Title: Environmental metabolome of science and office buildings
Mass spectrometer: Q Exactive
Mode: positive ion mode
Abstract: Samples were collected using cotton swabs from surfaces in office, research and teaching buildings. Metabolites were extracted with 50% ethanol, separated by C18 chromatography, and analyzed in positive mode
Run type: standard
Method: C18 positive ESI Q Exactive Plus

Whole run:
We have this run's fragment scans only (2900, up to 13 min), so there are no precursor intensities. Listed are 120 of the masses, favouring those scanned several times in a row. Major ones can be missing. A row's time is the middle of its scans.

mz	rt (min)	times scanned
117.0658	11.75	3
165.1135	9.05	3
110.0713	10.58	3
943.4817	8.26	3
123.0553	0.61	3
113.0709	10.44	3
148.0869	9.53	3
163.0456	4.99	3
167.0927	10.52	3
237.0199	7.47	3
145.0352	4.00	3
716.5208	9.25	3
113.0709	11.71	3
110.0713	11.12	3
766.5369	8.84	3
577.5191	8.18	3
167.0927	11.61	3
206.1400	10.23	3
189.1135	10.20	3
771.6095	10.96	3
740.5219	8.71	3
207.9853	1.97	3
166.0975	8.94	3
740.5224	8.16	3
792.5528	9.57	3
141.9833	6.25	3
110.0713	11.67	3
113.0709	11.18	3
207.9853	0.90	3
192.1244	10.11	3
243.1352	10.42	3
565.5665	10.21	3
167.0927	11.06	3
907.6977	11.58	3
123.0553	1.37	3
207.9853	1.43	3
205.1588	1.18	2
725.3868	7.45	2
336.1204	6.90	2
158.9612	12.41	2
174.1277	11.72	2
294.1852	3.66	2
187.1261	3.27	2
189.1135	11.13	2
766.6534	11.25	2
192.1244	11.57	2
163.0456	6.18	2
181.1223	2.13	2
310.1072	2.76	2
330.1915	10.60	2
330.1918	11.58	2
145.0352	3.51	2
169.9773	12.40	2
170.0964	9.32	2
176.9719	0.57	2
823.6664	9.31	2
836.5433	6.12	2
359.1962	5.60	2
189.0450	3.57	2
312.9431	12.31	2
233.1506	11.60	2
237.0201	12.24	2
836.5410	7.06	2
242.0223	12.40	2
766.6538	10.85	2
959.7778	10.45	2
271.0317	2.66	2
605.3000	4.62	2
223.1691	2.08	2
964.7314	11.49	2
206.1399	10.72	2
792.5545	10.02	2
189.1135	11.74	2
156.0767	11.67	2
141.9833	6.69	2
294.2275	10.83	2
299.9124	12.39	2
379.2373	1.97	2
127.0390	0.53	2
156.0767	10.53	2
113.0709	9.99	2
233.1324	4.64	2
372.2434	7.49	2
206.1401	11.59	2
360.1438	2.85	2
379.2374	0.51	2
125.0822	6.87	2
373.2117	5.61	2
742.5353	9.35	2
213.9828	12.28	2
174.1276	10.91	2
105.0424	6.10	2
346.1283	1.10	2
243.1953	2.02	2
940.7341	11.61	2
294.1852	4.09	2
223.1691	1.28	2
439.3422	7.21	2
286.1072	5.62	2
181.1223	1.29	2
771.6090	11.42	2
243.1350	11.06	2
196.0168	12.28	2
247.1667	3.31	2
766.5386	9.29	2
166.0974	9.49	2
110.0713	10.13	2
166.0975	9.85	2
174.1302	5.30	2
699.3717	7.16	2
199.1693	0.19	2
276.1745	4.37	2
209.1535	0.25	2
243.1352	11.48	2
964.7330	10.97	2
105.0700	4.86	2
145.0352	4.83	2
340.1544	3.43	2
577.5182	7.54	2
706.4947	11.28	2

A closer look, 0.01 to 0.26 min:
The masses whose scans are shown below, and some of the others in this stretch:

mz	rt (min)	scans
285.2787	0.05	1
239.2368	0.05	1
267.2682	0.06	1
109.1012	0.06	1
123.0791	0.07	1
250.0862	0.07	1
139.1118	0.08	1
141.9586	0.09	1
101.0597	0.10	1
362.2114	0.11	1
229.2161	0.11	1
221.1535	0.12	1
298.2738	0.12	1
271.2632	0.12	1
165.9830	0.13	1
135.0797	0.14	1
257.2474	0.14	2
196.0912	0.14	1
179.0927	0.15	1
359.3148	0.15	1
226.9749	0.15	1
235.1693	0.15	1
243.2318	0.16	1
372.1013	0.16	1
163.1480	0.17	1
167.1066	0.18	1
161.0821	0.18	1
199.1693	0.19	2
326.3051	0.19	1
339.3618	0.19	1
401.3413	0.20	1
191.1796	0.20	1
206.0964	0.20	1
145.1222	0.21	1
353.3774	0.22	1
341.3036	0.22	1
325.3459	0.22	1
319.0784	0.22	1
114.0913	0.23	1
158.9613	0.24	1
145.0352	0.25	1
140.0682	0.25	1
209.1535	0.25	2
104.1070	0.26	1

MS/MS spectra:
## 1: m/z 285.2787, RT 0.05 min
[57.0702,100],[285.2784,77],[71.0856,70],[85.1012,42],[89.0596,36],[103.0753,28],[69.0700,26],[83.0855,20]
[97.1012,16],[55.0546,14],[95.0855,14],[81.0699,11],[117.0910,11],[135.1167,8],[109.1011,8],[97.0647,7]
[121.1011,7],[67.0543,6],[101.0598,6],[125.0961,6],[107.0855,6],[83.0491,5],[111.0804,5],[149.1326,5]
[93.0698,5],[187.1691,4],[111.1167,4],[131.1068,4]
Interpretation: [M+H]+ of C18H36O2; a weak lead is stearic acid, CCCCCCCCCCCCCCCCCC(=O)O or something close to it. Likely class: Fatty Acyls.
Peak assignments: 55.0546: C4H7+ | 57.0702: C4H9+ | 67.0543: C5H7+ | 69.0700: C5H9+ | 71.0856: C5H11+ | 81.0699: C6H9+ | 83.0491: C5H7O+ | 83.0855: C6H11+ | 85.1012: C6H13+ | 93.0698: C7H9+ | 95.0855: C7H11+ | 97.0647: C6H9O+ | 97.1012: C7H13+ | 101.0598: C5H9O2+ | 103.0753: C5H11O2+ | 107.0855: C8H11+ | 109.1011: C8H13+ | 111.0804: C7H11O+ | 111.1167: C8H15+ | 117.0910: C6H13O2+ | 121.1011: C9H13+ | 125.0961: C8H13O+ | 131.1068: C7H15O2+ | 135.1167: C10H15+ | 149.1326: C11H17+ | 187.1691: C11H23O2+ (loss of C7H14) | 285.2784: precursor

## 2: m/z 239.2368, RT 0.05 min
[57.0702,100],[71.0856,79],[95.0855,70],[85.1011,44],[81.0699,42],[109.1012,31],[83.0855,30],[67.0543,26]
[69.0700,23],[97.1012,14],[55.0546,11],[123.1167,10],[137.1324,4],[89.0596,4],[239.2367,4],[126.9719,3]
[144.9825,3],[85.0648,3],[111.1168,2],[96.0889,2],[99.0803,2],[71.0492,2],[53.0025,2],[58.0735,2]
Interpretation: Ion formula C16H31O+; adduct and structure open.
Peak assignments: 55.0546: C4H7+ | 57.0702: C4H9+ | 67.0543: C5H7+ | 69.0700: C5H9+ | 71.0856: C5H11+ | 81.0699: C6H9+ | 83.0855: C6H11+ | 85.1011: C6H13+ | 95.0855: C7H11+ | 97.1012: C7H13+ | 109.1012: C8H13+ | 123.1167: C9H15+ | 239.2367: precursor

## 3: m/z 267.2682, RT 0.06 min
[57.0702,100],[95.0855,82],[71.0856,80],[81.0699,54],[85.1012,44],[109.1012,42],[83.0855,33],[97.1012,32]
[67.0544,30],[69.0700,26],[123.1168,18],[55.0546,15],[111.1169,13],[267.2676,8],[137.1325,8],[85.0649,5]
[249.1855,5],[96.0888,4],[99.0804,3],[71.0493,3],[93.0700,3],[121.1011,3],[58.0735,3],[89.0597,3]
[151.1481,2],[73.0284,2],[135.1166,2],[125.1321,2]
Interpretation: Appears at about the same time as scan 1, and together they fit one molecule, C18H36O2, as [M+H]+ there and [M+H-H2O]+ here. The ion is then C18H35O+.
Structure candidates for C18H34O [M+H]+, most likely first: 5% octadec-1-yn-3-ol, C#CC(O)CCCCCCCCCCCCCCC | 5% octadec-1-en-5-one, C=CCCC(=O)CCCCCCCCCCCCC | 4% octadec-17-en-6-one, C=CCCCCCCCCCCC(=O)CCCCC | 86% other
Peak assignments: 55.0546: C4H7+ | 57.0702: C4H9+ | 67.0544: C5H7+ | 69.0700: C5H9+ | 71.0856: C5H11+ | 81.0699: C6H9+ | 83.0855: C6H11+ | 85.0649: C5H9O+ | 85.1012: C6H13+ | 95.0855: C7H11+ | 97.1012: C7H13+ | 109.1012: C8H13+ | 111.1169: C8H15+ | 123.1168: C9H15+ | 137.1325: C10H17+ | 267.2676: precursor

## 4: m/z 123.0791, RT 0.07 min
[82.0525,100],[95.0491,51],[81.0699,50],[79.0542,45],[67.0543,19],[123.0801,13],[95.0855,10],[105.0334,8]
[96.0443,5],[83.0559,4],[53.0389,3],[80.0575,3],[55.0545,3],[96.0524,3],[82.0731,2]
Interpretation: Ion formula C8H11O+; adduct and structure open.
Peak assignments: 67.0543: C5H7+ (loss of C3H4O) | 79.0542: C6H7+ (loss of C2H4O) | 81.0699: C6H9+ (loss of C2H2O) | 95.0491: C6H7O+ (loss of C2H4) | 95.0855: C7H11+ (loss of CO) | 123.0801: precursor

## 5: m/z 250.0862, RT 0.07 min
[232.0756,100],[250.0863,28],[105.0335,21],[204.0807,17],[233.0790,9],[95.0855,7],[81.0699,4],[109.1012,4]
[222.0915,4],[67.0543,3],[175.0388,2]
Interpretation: Ion formula C16H12NO2+; adduct and structure open.
Peak assignments: 105.0335: C7H5O+ | 204.0807: C15H10N+ (loss of CH2O2) | 232.0756: C16H10NO+ (loss of H2O) | 250.0863: precursor

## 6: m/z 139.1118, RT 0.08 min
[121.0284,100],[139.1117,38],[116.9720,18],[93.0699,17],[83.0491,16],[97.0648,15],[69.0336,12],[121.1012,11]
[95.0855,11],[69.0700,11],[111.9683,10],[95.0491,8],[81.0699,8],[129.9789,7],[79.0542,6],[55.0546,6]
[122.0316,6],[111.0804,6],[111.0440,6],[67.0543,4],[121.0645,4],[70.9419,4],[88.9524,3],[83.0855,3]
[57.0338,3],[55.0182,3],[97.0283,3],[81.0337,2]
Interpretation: Ion formula C9H15O+; adduct and structure open.

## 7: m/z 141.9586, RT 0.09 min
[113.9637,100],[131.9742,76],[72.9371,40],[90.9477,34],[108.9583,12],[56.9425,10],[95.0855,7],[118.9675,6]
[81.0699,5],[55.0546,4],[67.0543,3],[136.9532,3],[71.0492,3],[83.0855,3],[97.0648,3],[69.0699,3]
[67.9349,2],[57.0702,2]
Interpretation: Likely inorganic or metal-containing ion.

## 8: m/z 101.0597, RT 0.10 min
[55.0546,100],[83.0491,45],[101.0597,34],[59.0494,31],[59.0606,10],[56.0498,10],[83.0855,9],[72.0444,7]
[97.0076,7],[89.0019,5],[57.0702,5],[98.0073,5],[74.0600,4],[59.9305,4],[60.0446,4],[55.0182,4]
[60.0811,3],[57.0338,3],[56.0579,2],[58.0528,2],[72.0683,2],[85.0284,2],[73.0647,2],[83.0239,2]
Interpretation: Likely 5-valerolactone, O=C1CCCCO1 or a close isomer (C5H8O2, [M+H]+).
Structure candidates for C5H8O2 [M+H]+, most likely first: 49% 5-valerolactone, O=C1CCCCO1 | 4% Gamma-Valerolactone, CC1CCC(=O)O1 | 47% other
Peak assignments: 55.0546: C4H7+ (loss of CH2O2) | 57.0702: C4H9+ (loss of CO2) | 59.0494: C3H7O+ (loss of C2H2O) | 83.0491: C5H7O+ (loss of H2O) | 101.0597: precursor

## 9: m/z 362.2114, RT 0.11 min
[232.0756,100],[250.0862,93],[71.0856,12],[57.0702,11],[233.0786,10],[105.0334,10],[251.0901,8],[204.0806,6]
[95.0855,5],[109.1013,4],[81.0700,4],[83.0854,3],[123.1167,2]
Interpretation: [M+H]+ of Octocrylene (C24H27NO2); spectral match. c1ccccc1C(=C(C#N)C(=O)OCC(CC)CCCC)c1ccccc1.
Peak assignments: 57.0702: C4H9+ from *CCCC | 71.0856: C5H11+ | 105.0334: C7H5O+ | 204.0806: C15H10N+ from *C(C#N)=C(c1ccccc1)c1ccccc1 | 232.0756: C16H10NO+ from *C(=O)C(C#N)=C(c1ccccc1)c1ccccc1 | 250.0862: C16H12NO2+ from *OC(=O)C(C#N)=C(c1ccccc1)c1ccccc1

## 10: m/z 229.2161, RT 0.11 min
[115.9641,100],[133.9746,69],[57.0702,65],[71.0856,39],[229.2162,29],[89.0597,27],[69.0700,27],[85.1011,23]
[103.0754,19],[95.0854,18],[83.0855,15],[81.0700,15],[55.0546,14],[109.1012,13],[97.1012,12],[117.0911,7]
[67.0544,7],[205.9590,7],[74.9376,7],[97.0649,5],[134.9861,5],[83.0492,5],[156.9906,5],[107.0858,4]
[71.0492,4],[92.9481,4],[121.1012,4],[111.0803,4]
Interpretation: Likely formula C14H28O2 ([M+H]+, ion C14H29O2+).
Structure candidates for C14H28O2 [M+H]+, most likely first: 50% Myristic acid, CCCCCCCCCCCCCC(=O)O | 50% other
Peak assignments: 55.0546: C4H7+ | 57.0702: C4H9+ | 67.0544: C5H7+ | 69.0700: C5H9+ | 71.0492: C4H7O+ | 71.0856: C5H11+ | 81.0700: C6H9+ | 83.0492: C5H7O+ | 83.0855: C6H11+ | 85.1011: C6H13+ | 95.0854: C7H11+ | 97.0649: C6H9O+ | 97.1012: C7H13+ | 103.0754: C5H11O2+ | 107.0858: C8H11+ | 109.1012: C8H13+ | 111.0803: C7H11O+ | 117.0911: C6H13O2+ | 121.1012: C9H13+ | 229.2162: precursor

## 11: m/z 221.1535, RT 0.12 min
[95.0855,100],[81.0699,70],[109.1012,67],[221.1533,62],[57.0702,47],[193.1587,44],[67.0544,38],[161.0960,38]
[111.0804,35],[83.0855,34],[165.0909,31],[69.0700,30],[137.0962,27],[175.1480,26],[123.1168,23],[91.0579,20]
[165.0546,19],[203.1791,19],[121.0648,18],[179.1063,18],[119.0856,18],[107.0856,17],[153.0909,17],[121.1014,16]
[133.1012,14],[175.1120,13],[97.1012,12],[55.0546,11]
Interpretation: Ion formula C14H21O2+; adduct and structure open.
Peak assignments: 55.0546: C4H7+ | 57.0702: C4H9+ | 67.0544: C5H7+ | 69.0700: C5H9+ | 81.0699: C6H9+ | 83.0855: C6H11+ | 95.0855: C7H11+ | 97.1012: C7H13+ | 107.0856: C8H11+ | 109.1012: C8H13+ | 111.0804: C7H11O+ | 119.0856: C9H11+ | 121.0648: C8H9O+ | 121.1014: C9H13+ | 123.1168: C9H15+ (loss of C5H6O2) | 133.1012: C10H13+ (loss of C4H8O2) | 137.0962: C9H13O+ (loss of C5H8O) | 153.0909: C9H13O2+ (loss of C5H8) | 161.0960: C11H13O+ (loss of C3H8O) | 165.0909: C10H13O2+ (loss of C4H8) | 175.1120: C12H15O+ (loss of C2H6O) | 175.1480: C13H19+ (loss of CH2O2) | 179.1063: C11H15O2+ (loss of C3H6) | 193.1587: C13H21O+ (loss of CO) | 221.1533: precursor

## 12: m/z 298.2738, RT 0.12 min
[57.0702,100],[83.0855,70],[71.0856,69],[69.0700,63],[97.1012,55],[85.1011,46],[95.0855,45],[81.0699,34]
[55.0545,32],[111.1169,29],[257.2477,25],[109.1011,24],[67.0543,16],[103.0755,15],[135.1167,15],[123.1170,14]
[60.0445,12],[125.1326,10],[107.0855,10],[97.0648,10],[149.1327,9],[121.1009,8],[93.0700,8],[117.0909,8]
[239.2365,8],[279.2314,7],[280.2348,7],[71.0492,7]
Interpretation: Ion formula C18H36NO2+; adduct and structure open.
Peak assignments: 55.0545: C4H7+ | 57.0702: C4H9+ | 60.0445: C2H6NO+ | 67.0543: C5H7+ | 69.0700: C5H9+ | 71.0492: C4H7O+ | 71.0856: C5H11+ | 81.0699: C6H9+ | 83.0855: C6H11+ | 85.1011: C6H13+ | 93.0700: C7H9+ | 95.0855: C7H11+ | 97.0648: C6H9O+ | 97.1012: C7H13+ | 103.0755: C5H11O2+ | 107.0855: C8H11+ | 109.1011: C8H13+ | 111.1169: C8H15+ | 117.0909: C6H13O2+ | 121.1009: C9H13+ | 123.1170: C9H15+ | 125.1326: C9H17+ | 135.1167: C10H15+ | 149.1327: C11H17+ | 239.2365: C16H31O+ (loss of C2H5NO) | 257.2477: C16H33O2+ (loss of C2H3N)

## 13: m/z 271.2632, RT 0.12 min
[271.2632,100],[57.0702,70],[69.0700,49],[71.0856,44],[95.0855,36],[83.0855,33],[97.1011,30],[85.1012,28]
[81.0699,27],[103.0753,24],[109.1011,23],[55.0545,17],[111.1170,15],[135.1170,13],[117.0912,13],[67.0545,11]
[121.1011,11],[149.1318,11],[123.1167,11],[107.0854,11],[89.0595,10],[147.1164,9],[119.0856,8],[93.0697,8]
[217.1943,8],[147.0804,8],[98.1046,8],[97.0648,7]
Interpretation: Likely formula C17H34O2 ([M+H]+, ion C17H35O2+).
Structure candidates for C17H34O2 [M+H]+, most likely first: 37% Methyl hexadecanoate, CCCCCCCCCCCCCCCC(=O)OC | 63% other
Peak assignments: 55.0545: C4H7+ | 57.0702: C4H9+ | 67.0545: C5H7+ | 69.0700: C5H9+ | 71.0856: C5H11+ | 81.0699: C6H9+ | 83.0855: C6H11+ | 85.1012: C6H13+ | 93.0697: C7H9+ | 95.0855: C7H11+ | 97.0648: C6H9O+ | 97.1011: C7H13+ | 103.0753: C5H11O2+ | 107.0854: C8H11+ | 109.1011: C8H13+ | 111.1170: C8H15+ | 117.0912: C6H13O2+ | 121.1011: C9H13+ | 123.1167: C9H15+ | 135.1170: C10H15+ | 149.1318: C11H17+ | 271.2632: precursor

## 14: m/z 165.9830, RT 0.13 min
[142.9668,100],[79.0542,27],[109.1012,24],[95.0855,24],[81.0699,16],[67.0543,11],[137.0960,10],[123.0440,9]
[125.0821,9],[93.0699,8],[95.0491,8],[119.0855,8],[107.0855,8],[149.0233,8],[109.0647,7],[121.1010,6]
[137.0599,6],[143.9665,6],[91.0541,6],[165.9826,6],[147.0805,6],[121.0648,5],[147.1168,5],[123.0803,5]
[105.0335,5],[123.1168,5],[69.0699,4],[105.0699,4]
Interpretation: Likely inorganic or metal-containing ion. This scan alone may not settle the call.

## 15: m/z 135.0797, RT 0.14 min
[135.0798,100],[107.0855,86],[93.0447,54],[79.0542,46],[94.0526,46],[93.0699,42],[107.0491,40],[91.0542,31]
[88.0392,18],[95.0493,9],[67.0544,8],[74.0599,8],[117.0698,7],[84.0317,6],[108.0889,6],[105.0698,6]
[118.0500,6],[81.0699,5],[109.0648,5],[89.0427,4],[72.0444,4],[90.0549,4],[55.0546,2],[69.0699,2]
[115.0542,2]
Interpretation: Neutral losses: CO to 107.0855, C2H4 to 107.0491, C2H2O to 93.0699. Fragments with one fitting formula: 117.0698 C9H9+, 109.0648 C7H9O+, 107.0855 C8H11+, 107.0491 C7H7O+, 105.0698 C8H9+, 95.0493 C6H7O+, 93.0699 C7H9+, 93.0447 C5H5N2+, 91.0542 C7H7+, 81.0699 C6H9+, 79.0542 C6H7+, 67.0544 C5H7+. Often a marker: 91.0542 (benzyl or tropylium); isomers are possible. No confident formula. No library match.

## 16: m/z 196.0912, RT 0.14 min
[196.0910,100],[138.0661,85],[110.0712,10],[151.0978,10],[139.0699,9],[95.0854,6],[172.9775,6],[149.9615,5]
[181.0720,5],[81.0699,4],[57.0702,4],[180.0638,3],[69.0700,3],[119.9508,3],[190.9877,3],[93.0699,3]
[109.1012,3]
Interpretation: Fragments with one fitting formula: 110.0712 C5H8N3+, 95.0854 C7H11+, 81.0699 C6H9+. No confident formula. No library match.

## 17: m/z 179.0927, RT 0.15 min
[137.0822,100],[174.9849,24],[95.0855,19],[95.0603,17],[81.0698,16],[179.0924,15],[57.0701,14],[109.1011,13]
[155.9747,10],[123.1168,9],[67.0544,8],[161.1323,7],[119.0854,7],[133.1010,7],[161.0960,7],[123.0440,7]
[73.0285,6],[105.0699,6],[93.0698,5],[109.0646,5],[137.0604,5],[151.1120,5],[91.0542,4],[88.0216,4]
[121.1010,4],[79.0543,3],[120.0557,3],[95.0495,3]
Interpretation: Likely formula C8H10N4O ([M+H]+, ion C8H11N4O+).
Peak assignments: 57.0701: C4H9+ | 67.0544: C5H7+ | 81.0698: C6H9+ (loss of C2H2N4O) | 95.0603: C5H7N2+ (loss of C3H4N2O) | 137.0822: C6H9N4+ (loss of C2H2O) | 179.0924: precursor

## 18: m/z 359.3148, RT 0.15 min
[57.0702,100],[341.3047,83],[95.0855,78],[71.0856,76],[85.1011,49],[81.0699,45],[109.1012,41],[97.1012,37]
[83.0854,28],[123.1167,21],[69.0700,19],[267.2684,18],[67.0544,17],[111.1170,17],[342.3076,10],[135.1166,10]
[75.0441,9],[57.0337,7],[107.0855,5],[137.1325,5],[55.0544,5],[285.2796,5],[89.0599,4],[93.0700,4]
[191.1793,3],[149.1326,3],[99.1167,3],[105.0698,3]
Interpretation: Likely formula C21H42O4 ([M+H]+, ion C21H43O4+). Likely class: Glycerolipids.
Peak assignments: 55.0544: C4H7+ | 57.0337: C3H5O+ | 57.0702: C4H9+ | 67.0544: C5H7+ | 69.0700: C5H9+ | 71.0856: C5H11+ | 75.0441: C3H7O2+ | 81.0699: C6H9+ | 83.0854: C6H11+ | 85.1011: C6H13+ | 95.0855: C7H11+ | 97.1012: C7H13+ | 107.0855: C8H11+ | 109.1012: C8H13+ | 111.1170: C8H15+ | 123.1167: C9H15+ | 135.1166: C10H15+ | 137.1325: C10H17+ | 267.2684: C18H35O+ (loss of C3H8O3) | 285.2796: C18H37O2+ (loss of C3H6O2) | 341.3047: C21H41O3+ (loss of H2O)

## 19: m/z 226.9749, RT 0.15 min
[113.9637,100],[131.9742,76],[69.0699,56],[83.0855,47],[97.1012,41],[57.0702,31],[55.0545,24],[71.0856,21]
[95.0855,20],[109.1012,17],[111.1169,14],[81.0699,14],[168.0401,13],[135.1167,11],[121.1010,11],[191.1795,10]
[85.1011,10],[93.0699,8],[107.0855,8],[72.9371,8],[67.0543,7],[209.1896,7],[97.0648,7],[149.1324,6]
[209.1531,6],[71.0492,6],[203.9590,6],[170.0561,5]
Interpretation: Likely iron adduct ion: FeC6H7N2O4+.

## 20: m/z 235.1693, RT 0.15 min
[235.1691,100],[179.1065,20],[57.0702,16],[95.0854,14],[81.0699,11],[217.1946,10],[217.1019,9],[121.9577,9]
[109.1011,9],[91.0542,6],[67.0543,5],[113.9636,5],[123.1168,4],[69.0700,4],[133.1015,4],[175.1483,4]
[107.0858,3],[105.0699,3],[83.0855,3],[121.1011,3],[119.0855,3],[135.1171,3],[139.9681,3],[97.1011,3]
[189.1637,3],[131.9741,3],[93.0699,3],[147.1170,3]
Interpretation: Likely formula C15H22O2 ([M+H]+, ion C15H23O2+).
Structure candidates for C15H22O2 [M+H]+, most likely first: 11% 3,5-Ditert-butyl-4-hydroxybenzaldehyde, CC(C)(C)c1cc(C=O)cc(C(C)(C)C)c1O | 11% 3,5-Di-tert-butylsalicylaldehyde, CC(C)(C)c1cc(C=O)c(O)c(C(C)(C)C)c1 | 4% 3,5-Di-tert-butylbenzoic acid, CC(C)(C)c1cc(C(=O)O)cc(C(C)(C)C)c1 | 74% other
Peak assignments: 57.0702: C4H9+ | 67.0543: C5H7+ | 69.0700: C5H9+ | 81.0699: C6H9+ | 83.0855: C6H11+ | 91.0542: C7H7+ | 93.0699: C7H9+ | 95.0854: C7H11+ | 97.1011: C7H13+ | 105.0699: C8H9+ | 107.0858: C8H11+ | 109.1011: C8H13+ | 119.0855: C9H11+ | 121.1011: C9H13+ | 123.1168: C9H15+ | 133.1015: C10H13+ | 135.1171: C10H15+ | 147.1170: C11H15+ (loss of C4H8O2) | 175.1483: C13H19+ (loss of C2H4O2) | 179.1065: C11H15O2+ (loss of C4H8) | 189.1637: C14H21+ (loss of CH2O2) | 235.1691: precursor

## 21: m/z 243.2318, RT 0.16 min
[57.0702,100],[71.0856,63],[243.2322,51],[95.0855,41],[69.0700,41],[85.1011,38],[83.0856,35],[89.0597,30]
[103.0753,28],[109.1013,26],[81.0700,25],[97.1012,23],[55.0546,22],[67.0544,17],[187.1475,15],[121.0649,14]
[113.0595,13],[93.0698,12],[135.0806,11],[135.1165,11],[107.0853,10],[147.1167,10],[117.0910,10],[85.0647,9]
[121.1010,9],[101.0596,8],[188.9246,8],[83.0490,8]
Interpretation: Formula C15H30O2, ion [M+H]+. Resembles Pentadecanoic acid (CCCCCCCCCCCCCCC(=O)O) but not peak for peak; possibly an isomer. Shorthand FA 15:0. The spectrum does not place double bonds or branches.
Peak assignments: 55.0546: C4H7+ | 57.0702: C4H9+ | 67.0544: C5H7+ | 69.0700: C5H9+ | 71.0856: C5H11+ | 81.0700: C6H9+ | 83.0490: C5H7O+ | 83.0856: C6H11+ | 85.1011: C6H13+ | 93.0698: C7H9+ | 95.0855: C7H11+ | 97.1012: C7H13+ | 103.0753: C5H11O2+ | 117.0910: C6H13O2+ | 243.2322: precursor

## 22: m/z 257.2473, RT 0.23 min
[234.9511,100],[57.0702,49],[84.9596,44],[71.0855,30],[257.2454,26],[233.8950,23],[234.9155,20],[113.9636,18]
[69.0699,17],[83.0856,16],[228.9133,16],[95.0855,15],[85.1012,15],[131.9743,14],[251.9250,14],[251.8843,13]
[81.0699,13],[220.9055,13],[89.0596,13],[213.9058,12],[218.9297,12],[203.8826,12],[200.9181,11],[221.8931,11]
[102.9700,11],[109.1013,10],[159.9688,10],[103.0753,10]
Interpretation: Ion formula C16H33O2+; adduct and structure open. Some main peaks are unassigned, so the spectrum may be mixed.

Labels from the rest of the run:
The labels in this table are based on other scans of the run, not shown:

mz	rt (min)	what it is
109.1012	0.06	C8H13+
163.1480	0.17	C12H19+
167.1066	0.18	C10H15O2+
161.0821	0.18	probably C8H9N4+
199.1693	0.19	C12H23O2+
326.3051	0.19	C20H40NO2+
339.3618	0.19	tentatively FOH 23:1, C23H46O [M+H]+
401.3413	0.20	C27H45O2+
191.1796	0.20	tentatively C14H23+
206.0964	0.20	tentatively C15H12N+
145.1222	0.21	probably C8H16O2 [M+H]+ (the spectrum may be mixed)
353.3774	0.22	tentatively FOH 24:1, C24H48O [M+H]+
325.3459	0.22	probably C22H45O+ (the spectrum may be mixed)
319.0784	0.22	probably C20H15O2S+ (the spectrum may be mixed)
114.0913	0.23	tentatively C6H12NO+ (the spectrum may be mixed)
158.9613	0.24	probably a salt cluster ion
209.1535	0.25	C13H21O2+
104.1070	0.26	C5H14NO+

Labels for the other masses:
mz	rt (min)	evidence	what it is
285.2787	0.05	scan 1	tentatively stearic acid or an isomer, C18H36O2 [M+H]+
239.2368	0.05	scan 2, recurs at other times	C16H31O+ (perhaps background, or a peak's tail)
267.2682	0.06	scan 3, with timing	probably [M+H-H2O]+ of the molecule that gives 285.2787 (tentatively stearic acid or an isomer)
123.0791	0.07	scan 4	C8H11O+
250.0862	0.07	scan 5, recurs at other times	C16H12NO2+ (perhaps background, or a peak's tail)
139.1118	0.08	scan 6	probably C9H15O+
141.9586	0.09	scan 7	probably an inorganic or metal-containing ion
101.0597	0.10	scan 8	likely 5-valerolactone or an isomer, C5H8O2 [M+H]+
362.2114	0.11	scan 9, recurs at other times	putatively Octocrylene, C24H27NO2 [M+H]+, usually a lab contaminant (perhaps background, or a peak's tail)
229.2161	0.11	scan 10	probably C14H28O2 [M+H]+
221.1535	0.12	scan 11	C14H21O2+
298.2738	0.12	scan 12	C18H36NO2+
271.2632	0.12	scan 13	probably C17H34O2 [M+H]+
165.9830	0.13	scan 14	probably an inorganic or metal-containing ion
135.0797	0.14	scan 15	unlabelled
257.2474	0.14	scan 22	probably C16H33O2+ (the spectrum may be mixed)
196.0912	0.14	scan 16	unlabelled
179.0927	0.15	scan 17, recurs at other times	probably C8H10N4O [M+H]+ (perhaps background, or a peak's tail)
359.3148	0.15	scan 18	probably C21H42O4 [M+H]+
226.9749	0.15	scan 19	probably an iron adduct ion
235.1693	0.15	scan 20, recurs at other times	probably C15H22O2 [M+H]+ (perhaps background, or a peak's tail)
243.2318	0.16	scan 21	tentatively Pentadecanoic acid or an isomer, C15H30O2 [M+H]+
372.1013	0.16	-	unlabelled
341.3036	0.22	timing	probably [M+H-H2O]+ of the molecule that gives 359.3148 (C21H42O4)
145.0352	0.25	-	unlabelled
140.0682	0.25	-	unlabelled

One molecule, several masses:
- At 0.05 min, 2 masses probably come from one molecule, tentatively stearic acid or an isomer (C18H36O2): 285.2787 [M+H]+ and 267.2682 [M+H-H2O]+.
- At 0.15 min, 2 masses probably come from one molecule, C21H42O4: 359.3148 [M+H]+ and 341.3036 [M+H-H2O]+.